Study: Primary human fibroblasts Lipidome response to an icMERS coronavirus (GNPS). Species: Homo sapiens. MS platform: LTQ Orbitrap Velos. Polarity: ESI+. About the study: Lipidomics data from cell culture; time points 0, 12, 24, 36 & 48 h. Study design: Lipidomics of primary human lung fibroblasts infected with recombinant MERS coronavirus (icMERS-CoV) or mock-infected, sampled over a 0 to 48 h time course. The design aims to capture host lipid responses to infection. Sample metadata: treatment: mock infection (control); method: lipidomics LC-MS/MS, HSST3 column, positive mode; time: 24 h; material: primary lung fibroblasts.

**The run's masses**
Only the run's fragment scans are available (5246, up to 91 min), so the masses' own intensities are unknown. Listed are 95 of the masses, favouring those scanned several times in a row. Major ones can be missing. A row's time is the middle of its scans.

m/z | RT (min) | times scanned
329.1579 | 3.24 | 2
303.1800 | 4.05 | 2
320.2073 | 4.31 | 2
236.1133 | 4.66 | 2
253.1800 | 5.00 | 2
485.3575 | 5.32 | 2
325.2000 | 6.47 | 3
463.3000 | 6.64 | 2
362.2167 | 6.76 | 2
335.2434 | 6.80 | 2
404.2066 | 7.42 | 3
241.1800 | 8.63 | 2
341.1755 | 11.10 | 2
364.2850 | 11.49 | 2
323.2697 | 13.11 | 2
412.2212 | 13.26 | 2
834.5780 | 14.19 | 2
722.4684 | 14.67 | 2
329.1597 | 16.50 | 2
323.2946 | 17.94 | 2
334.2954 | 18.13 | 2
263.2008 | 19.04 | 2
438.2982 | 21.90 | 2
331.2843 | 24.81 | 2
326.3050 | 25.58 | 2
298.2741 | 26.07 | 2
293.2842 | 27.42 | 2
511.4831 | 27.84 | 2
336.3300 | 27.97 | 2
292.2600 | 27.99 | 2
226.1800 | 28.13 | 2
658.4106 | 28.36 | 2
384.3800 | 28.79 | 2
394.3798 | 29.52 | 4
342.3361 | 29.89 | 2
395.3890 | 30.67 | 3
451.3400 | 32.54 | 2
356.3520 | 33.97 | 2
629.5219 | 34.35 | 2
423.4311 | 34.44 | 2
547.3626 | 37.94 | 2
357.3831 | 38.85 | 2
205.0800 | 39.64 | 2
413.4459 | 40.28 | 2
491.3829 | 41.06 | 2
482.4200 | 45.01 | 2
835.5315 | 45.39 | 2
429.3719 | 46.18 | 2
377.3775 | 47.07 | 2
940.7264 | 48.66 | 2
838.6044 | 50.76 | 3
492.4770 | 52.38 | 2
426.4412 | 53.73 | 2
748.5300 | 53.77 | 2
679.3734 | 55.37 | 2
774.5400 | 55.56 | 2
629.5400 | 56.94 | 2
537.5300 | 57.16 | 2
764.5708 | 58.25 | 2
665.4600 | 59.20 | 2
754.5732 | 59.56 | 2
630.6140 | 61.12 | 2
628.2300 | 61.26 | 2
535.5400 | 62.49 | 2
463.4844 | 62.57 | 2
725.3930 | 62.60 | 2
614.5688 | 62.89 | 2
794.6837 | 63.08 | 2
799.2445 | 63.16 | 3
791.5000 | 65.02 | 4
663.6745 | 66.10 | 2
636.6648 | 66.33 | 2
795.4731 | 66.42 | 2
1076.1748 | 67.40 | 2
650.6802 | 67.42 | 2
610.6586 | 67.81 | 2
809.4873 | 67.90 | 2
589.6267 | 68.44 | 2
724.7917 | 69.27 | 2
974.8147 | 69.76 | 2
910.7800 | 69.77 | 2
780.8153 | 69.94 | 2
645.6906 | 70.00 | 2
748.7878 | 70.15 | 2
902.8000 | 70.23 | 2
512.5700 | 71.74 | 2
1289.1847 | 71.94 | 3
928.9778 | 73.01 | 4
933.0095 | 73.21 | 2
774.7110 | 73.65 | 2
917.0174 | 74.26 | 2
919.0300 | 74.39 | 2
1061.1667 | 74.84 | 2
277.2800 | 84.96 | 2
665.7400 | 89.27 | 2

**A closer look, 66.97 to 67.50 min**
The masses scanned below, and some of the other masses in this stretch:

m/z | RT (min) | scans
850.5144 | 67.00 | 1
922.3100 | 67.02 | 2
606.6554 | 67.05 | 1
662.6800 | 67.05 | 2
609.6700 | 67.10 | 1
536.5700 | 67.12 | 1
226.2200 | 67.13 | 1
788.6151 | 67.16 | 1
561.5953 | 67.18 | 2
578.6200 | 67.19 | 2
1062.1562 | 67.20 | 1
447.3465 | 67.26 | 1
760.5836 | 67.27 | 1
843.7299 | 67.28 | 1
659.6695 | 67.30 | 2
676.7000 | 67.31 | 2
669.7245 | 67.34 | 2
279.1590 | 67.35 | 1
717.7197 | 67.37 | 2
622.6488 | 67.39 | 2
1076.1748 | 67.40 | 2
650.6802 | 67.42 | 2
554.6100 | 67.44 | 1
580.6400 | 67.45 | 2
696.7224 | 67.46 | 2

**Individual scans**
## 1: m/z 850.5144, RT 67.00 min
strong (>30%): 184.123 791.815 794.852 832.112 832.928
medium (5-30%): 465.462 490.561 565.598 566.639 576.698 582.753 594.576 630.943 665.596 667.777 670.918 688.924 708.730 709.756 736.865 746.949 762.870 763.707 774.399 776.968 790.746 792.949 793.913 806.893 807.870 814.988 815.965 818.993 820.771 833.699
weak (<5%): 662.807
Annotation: Tentative composition C46H77NO11P+. This scan alone may not settle the call.

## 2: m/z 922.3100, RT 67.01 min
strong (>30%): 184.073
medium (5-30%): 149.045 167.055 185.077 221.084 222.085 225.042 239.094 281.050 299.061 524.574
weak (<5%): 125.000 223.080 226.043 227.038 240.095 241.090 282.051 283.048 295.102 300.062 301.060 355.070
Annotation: Reads as siloxane background ion.

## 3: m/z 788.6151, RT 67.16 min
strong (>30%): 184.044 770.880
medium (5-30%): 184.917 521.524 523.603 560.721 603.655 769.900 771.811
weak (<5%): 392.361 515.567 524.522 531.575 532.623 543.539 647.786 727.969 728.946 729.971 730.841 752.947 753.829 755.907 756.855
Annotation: Tentative composition C44H87NO8P+.

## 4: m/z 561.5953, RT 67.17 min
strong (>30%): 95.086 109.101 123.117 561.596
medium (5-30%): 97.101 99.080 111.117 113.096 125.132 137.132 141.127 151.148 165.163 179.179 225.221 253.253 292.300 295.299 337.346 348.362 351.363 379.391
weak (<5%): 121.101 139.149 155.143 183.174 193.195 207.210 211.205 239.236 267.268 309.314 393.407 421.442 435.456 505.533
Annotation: Tentative composition C39H77O+.
Structure candidates for C39H76O [M+H]+, most likely first:
- nonatriacont-30-en-2-one, CCCCCCCCC=CCCCCCCCCCCCCCCCCCCCCCCCCCCCC(C)=O, p=0.35
- other, p=0.65
Peak formulas, by exact mass:
- m/z 561.596 precursor
- m/z 505.533 C35H69O+ (loss of C4H8)
- m/z 435.456 C30H59O+ (loss of C9H18)
- m/z 421.442 C29H57O+ (loss of C10H20)
- m/z 393.407 C27H53O+ (loss of C12H24)
- m/z 379.391 C26H51O+ (loss of C13H26)
- m/z 351.363 C24H47O+
- m/z 337.346 C23H45O+
- m/z 309.314 C21H41O+
- m/z 295.299 C20H39O+
- m/z 267.268 C18H35O+
- m/z 253.253 C17H33O+
- m/z 239.236 C16H31O+
- m/z 225.221 C15H29O+
- m/z 211.205 C14H27O+
- m/z 207.210 C15H27+
- m/z 193.195 C14H25+
- m/z 183.174 C12H23O+
- m/z 179.179 C13H23+
- m/z 165.163 C12H21+
- m/z 155.143 C10H19O+
- m/z 151.148 C11H19+
- m/z 141.127 C9H17O+
- m/z 139.149 C10H19+
- m/z 137.132 C10H17+
- m/z 125.132 C9H17+
- m/z 123.117 C9H15+
- m/z 121.101 C9H13+
- m/z 113.096 C7H13O+
- m/z 111.117 C8H15+
- m/z 109.101 C8H13+
- m/z 99.080 C6H11O+
- m/z 97.101 C7H13+
- m/z 95.086 C7H11+

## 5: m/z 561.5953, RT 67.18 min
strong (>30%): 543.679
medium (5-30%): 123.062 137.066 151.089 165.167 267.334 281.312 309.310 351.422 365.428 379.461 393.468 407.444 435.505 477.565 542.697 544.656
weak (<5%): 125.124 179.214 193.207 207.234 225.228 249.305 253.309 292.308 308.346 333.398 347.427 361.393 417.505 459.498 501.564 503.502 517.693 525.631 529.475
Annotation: Tentative composition C39H77O+. Another ion of the same compound would help confirm this.

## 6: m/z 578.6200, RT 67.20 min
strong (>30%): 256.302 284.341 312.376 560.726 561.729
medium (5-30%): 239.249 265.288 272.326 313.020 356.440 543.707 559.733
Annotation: Tentative composition C39H80NO+. This scan alone may not settle the call.

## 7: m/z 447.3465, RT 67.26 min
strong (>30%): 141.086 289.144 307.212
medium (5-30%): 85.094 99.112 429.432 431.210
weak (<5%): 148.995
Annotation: Tentative composition C28H47O4+. Some main peaks are unassigned, so the spectrum may be mixed.

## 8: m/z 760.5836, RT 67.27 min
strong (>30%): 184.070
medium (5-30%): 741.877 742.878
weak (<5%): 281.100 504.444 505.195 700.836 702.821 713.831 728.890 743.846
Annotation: Composition C42H83NO8P+; not identified further.

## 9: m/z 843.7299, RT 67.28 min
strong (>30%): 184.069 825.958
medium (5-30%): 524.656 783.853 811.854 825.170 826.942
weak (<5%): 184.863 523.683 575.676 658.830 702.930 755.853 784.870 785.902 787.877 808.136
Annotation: Tentative composition C49H100N2O6P+.

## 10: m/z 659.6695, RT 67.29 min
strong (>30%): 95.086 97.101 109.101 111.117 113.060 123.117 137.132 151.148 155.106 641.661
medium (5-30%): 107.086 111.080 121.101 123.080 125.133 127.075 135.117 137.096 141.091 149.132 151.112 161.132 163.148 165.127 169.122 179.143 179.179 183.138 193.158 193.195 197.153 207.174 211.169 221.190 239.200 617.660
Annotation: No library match. Tentative formulas, best first: C45H87O2+ 0.90. Under C45H87O2+: assigned ions: 641.661 C45H85O+, 617.660 C43H85O+, 239.200 C15H27O2+, 221.190 C15H25O+, 211.169 C13H23O2+, 207.174 C14H23O+, 197.153 C12H21O2+, 193.195 C14H25+, 193.158 C13H21O+, 183.138 C11H19O2+, 179.179 C13H23+, 179.143 C12H19O+, 169.122 C10H17O2+, 165.127 C11H17O+, 163.148 C12H19+, 161.132 C12H17+, 155.106 C9H15O2+, 151.148 C11H19+, 151.112 C10H15O+, 149.132 C11H17+, 141.091 C8H13O2+, 137.132 C10H17+, 137.096 C9H13O+, 135.117 C10H15+, 127.075 C7H11O2+, 125.133 C9H17+, 123.117 C9H15+, 123.080 C8H11O+, 121.101 C9H13+, 113.060 C6H9O2+, 111.117 C8H15+, 111.080 C7H11O+, 109.101 C8H13+, 107.086 C8H11+, 97.101 C7H13+, 95.086 C7H11+. Mass differences fit H2O to 641.661, C2H2O to 617.660.

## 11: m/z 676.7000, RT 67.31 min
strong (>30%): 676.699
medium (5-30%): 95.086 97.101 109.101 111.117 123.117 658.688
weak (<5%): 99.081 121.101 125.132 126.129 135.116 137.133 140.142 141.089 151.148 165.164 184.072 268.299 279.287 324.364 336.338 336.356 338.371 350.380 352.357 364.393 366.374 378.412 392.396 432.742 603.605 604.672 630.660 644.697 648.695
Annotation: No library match. Tentative formulas, best first: C45H90NO2+ 0.72. Under C45H90NO2+: assigned product ions: 658.688 C45H88NO+, 630.660 C43H84NO+, 604.672 C42H86N+, 603.605 C41H79O2+, 378.412 C26H52N+, 366.374 C24H48NO+, 364.393 C25H50N+, 352.357 C23H46NO+, 350.380 C24H48N+, 324.364 C22H46N+, 268.299 C18H38N+, 165.164 C12H21+, 151.148 C11H19+, 137.133 C10H17+, 135.116 C10H15+, 126.129 C8H16N+, 125.132 C9H17+, 123.117 C9H15+, 121.101 C9H13+, 111.117 C8H15+, 109.101 C8H13+, 99.081 C6H11O+, 97.101 C7H13+, 95.086 C7H11+. Mass differences fit H2O to 658.688.

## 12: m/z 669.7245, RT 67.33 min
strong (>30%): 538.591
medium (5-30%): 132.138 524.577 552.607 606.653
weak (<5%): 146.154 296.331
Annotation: Reads as inorganic or metal-containing ion. This scan alone may not settle the call.

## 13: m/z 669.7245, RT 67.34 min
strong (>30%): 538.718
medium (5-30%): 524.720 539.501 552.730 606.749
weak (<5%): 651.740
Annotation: Reads as inorganic or metal-containing ion. This scan alone may not settle the call.

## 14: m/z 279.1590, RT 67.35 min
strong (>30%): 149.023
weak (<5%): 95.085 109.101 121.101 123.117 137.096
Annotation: Neutral formula C16H22O4 ([M+H]+); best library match Dibutyl phthalate, SMILES CCCCOC(=O)c1ccccc1C(=O)OCCCC. Isomers are not excluded. Belongs to Benzenoids > Benzene and substituted derivatives.
Peak formulas, by exact mass:
- m/z 149.023 C8H5O3+ (loss of C8H18O)
- m/z 137.096 C9H13O+ (loss of C7H10O3)
- m/z 123.117 C9H15+ (loss of C7H8O4)
- m/z 121.101 C9H13+ (loss of C7H10O4)
- m/z 109.101 C8H13+ (loss of C8H10O4)
- m/z 95.085 C7H11+ (loss of C9H12O4)

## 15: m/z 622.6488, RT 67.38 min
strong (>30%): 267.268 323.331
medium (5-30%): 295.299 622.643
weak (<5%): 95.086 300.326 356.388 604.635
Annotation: Tentative composition C41H84NO2+.
Peak formulas, by exact mass:
- m/z 622.643 precursor
- m/z 356.388 C23H50NO+
- m/z 323.331 C22H43O+
- m/z 295.299 C20H39O+
- m/z 267.268 C18H35O+

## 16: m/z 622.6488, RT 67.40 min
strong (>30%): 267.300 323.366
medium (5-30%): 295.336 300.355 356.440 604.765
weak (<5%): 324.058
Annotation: Composition C41H84NO2+; not identified further.

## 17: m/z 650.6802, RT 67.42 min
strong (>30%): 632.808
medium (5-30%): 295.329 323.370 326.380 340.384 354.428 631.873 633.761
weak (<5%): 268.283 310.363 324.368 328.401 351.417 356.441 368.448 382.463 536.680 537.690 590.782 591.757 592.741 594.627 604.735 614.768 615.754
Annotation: Tentative composition C43H88NO2+. This scan alone may not settle the call.

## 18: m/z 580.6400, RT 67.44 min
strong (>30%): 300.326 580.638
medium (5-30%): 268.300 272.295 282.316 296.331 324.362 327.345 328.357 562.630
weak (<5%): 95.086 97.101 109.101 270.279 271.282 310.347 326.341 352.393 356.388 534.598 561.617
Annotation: Likely formula C39H81NO ([M+H]+, ion C39H82NO+). Class: Organonitrogen compounds.
Peak formulas, by exact mass:
- m/z 580.638 precursor
- m/z 562.630 C39H80N+ (loss of H2O)
- m/z 356.388 C23H50NO+
- m/z 352.393 C24H50N+
- m/z 328.357 C21H46NO+
- m/z 326.341 C21H44NO+
- m/z 324.362 C22H46N+
- m/z 300.326 C19H42NO+
- m/z 296.331 C20H42N+
- m/z 282.316 C19H40N+
- m/z 272.295 C17H38NO+
- m/z 270.279 C17H36NO+
- m/z 268.300 C18H38N+

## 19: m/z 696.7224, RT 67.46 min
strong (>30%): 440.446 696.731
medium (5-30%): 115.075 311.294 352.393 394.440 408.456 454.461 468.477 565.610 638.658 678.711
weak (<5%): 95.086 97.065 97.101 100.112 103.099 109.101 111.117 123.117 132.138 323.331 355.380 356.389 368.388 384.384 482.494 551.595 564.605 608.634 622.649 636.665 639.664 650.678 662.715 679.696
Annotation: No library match. Tentative formulas, best first: C45H94NO3+ 0.77. Top candidate: [M+H]+ of C45H93NO3. Under C45H94NO3+: fragment formulas: 678.711 C45H92NO2+, 650.678 C43H88NO2+, 468.477 C30H62NO2+, 454.461 C29H60NO2+, 440.446 C28H58NO2+, 408.456 C28H58N+, 394.440 C27H56N+, 352.393 C24H50N+, 311.294 C20H39O2+, 123.117 C9H15+, 115.075 C6H11O2+, 109.101 C8H13+, 97.065 C6H9O+. Mass differences fit H2O to 678.711.

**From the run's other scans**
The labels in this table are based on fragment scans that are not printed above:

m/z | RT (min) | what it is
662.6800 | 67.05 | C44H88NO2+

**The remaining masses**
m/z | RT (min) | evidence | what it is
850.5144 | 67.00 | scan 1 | tentatively C46H77NO11P+
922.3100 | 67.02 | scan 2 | probably a siloxane background ion
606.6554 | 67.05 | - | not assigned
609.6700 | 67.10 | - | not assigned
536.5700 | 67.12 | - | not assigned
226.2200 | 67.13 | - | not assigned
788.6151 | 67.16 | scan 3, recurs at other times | tentatively C44H87NO8P+ (perhaps background, or a peak's tail)
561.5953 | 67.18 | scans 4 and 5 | tentatively C39H77O+
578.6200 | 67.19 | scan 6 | tentatively C39H80NO+
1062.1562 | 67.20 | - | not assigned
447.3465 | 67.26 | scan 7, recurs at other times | tentatively C28H47O4+ (the spectrum may be mixed) (perhaps background, or a peak's tail)
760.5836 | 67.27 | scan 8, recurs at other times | probably C42H83NO8P+ (perhaps background, or a peak's tail)
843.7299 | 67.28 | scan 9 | tentatively C49H100N2O6P+
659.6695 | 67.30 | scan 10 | not assigned
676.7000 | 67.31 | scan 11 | not assigned
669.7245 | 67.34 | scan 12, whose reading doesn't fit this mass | not assigned
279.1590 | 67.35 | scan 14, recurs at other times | putatively Dibutyl phthalate or an isomer, C16H22O4 [M+H]+, usually a lab contaminant (perhaps background, or a peak's tail)
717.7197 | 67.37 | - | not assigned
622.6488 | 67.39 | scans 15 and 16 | tentatively C41H84NO2+
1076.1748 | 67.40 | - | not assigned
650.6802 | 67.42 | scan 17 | tentatively C43H88NO2+
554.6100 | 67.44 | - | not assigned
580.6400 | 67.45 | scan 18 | probably C39H81NO [M+H]+
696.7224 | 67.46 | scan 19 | not assigned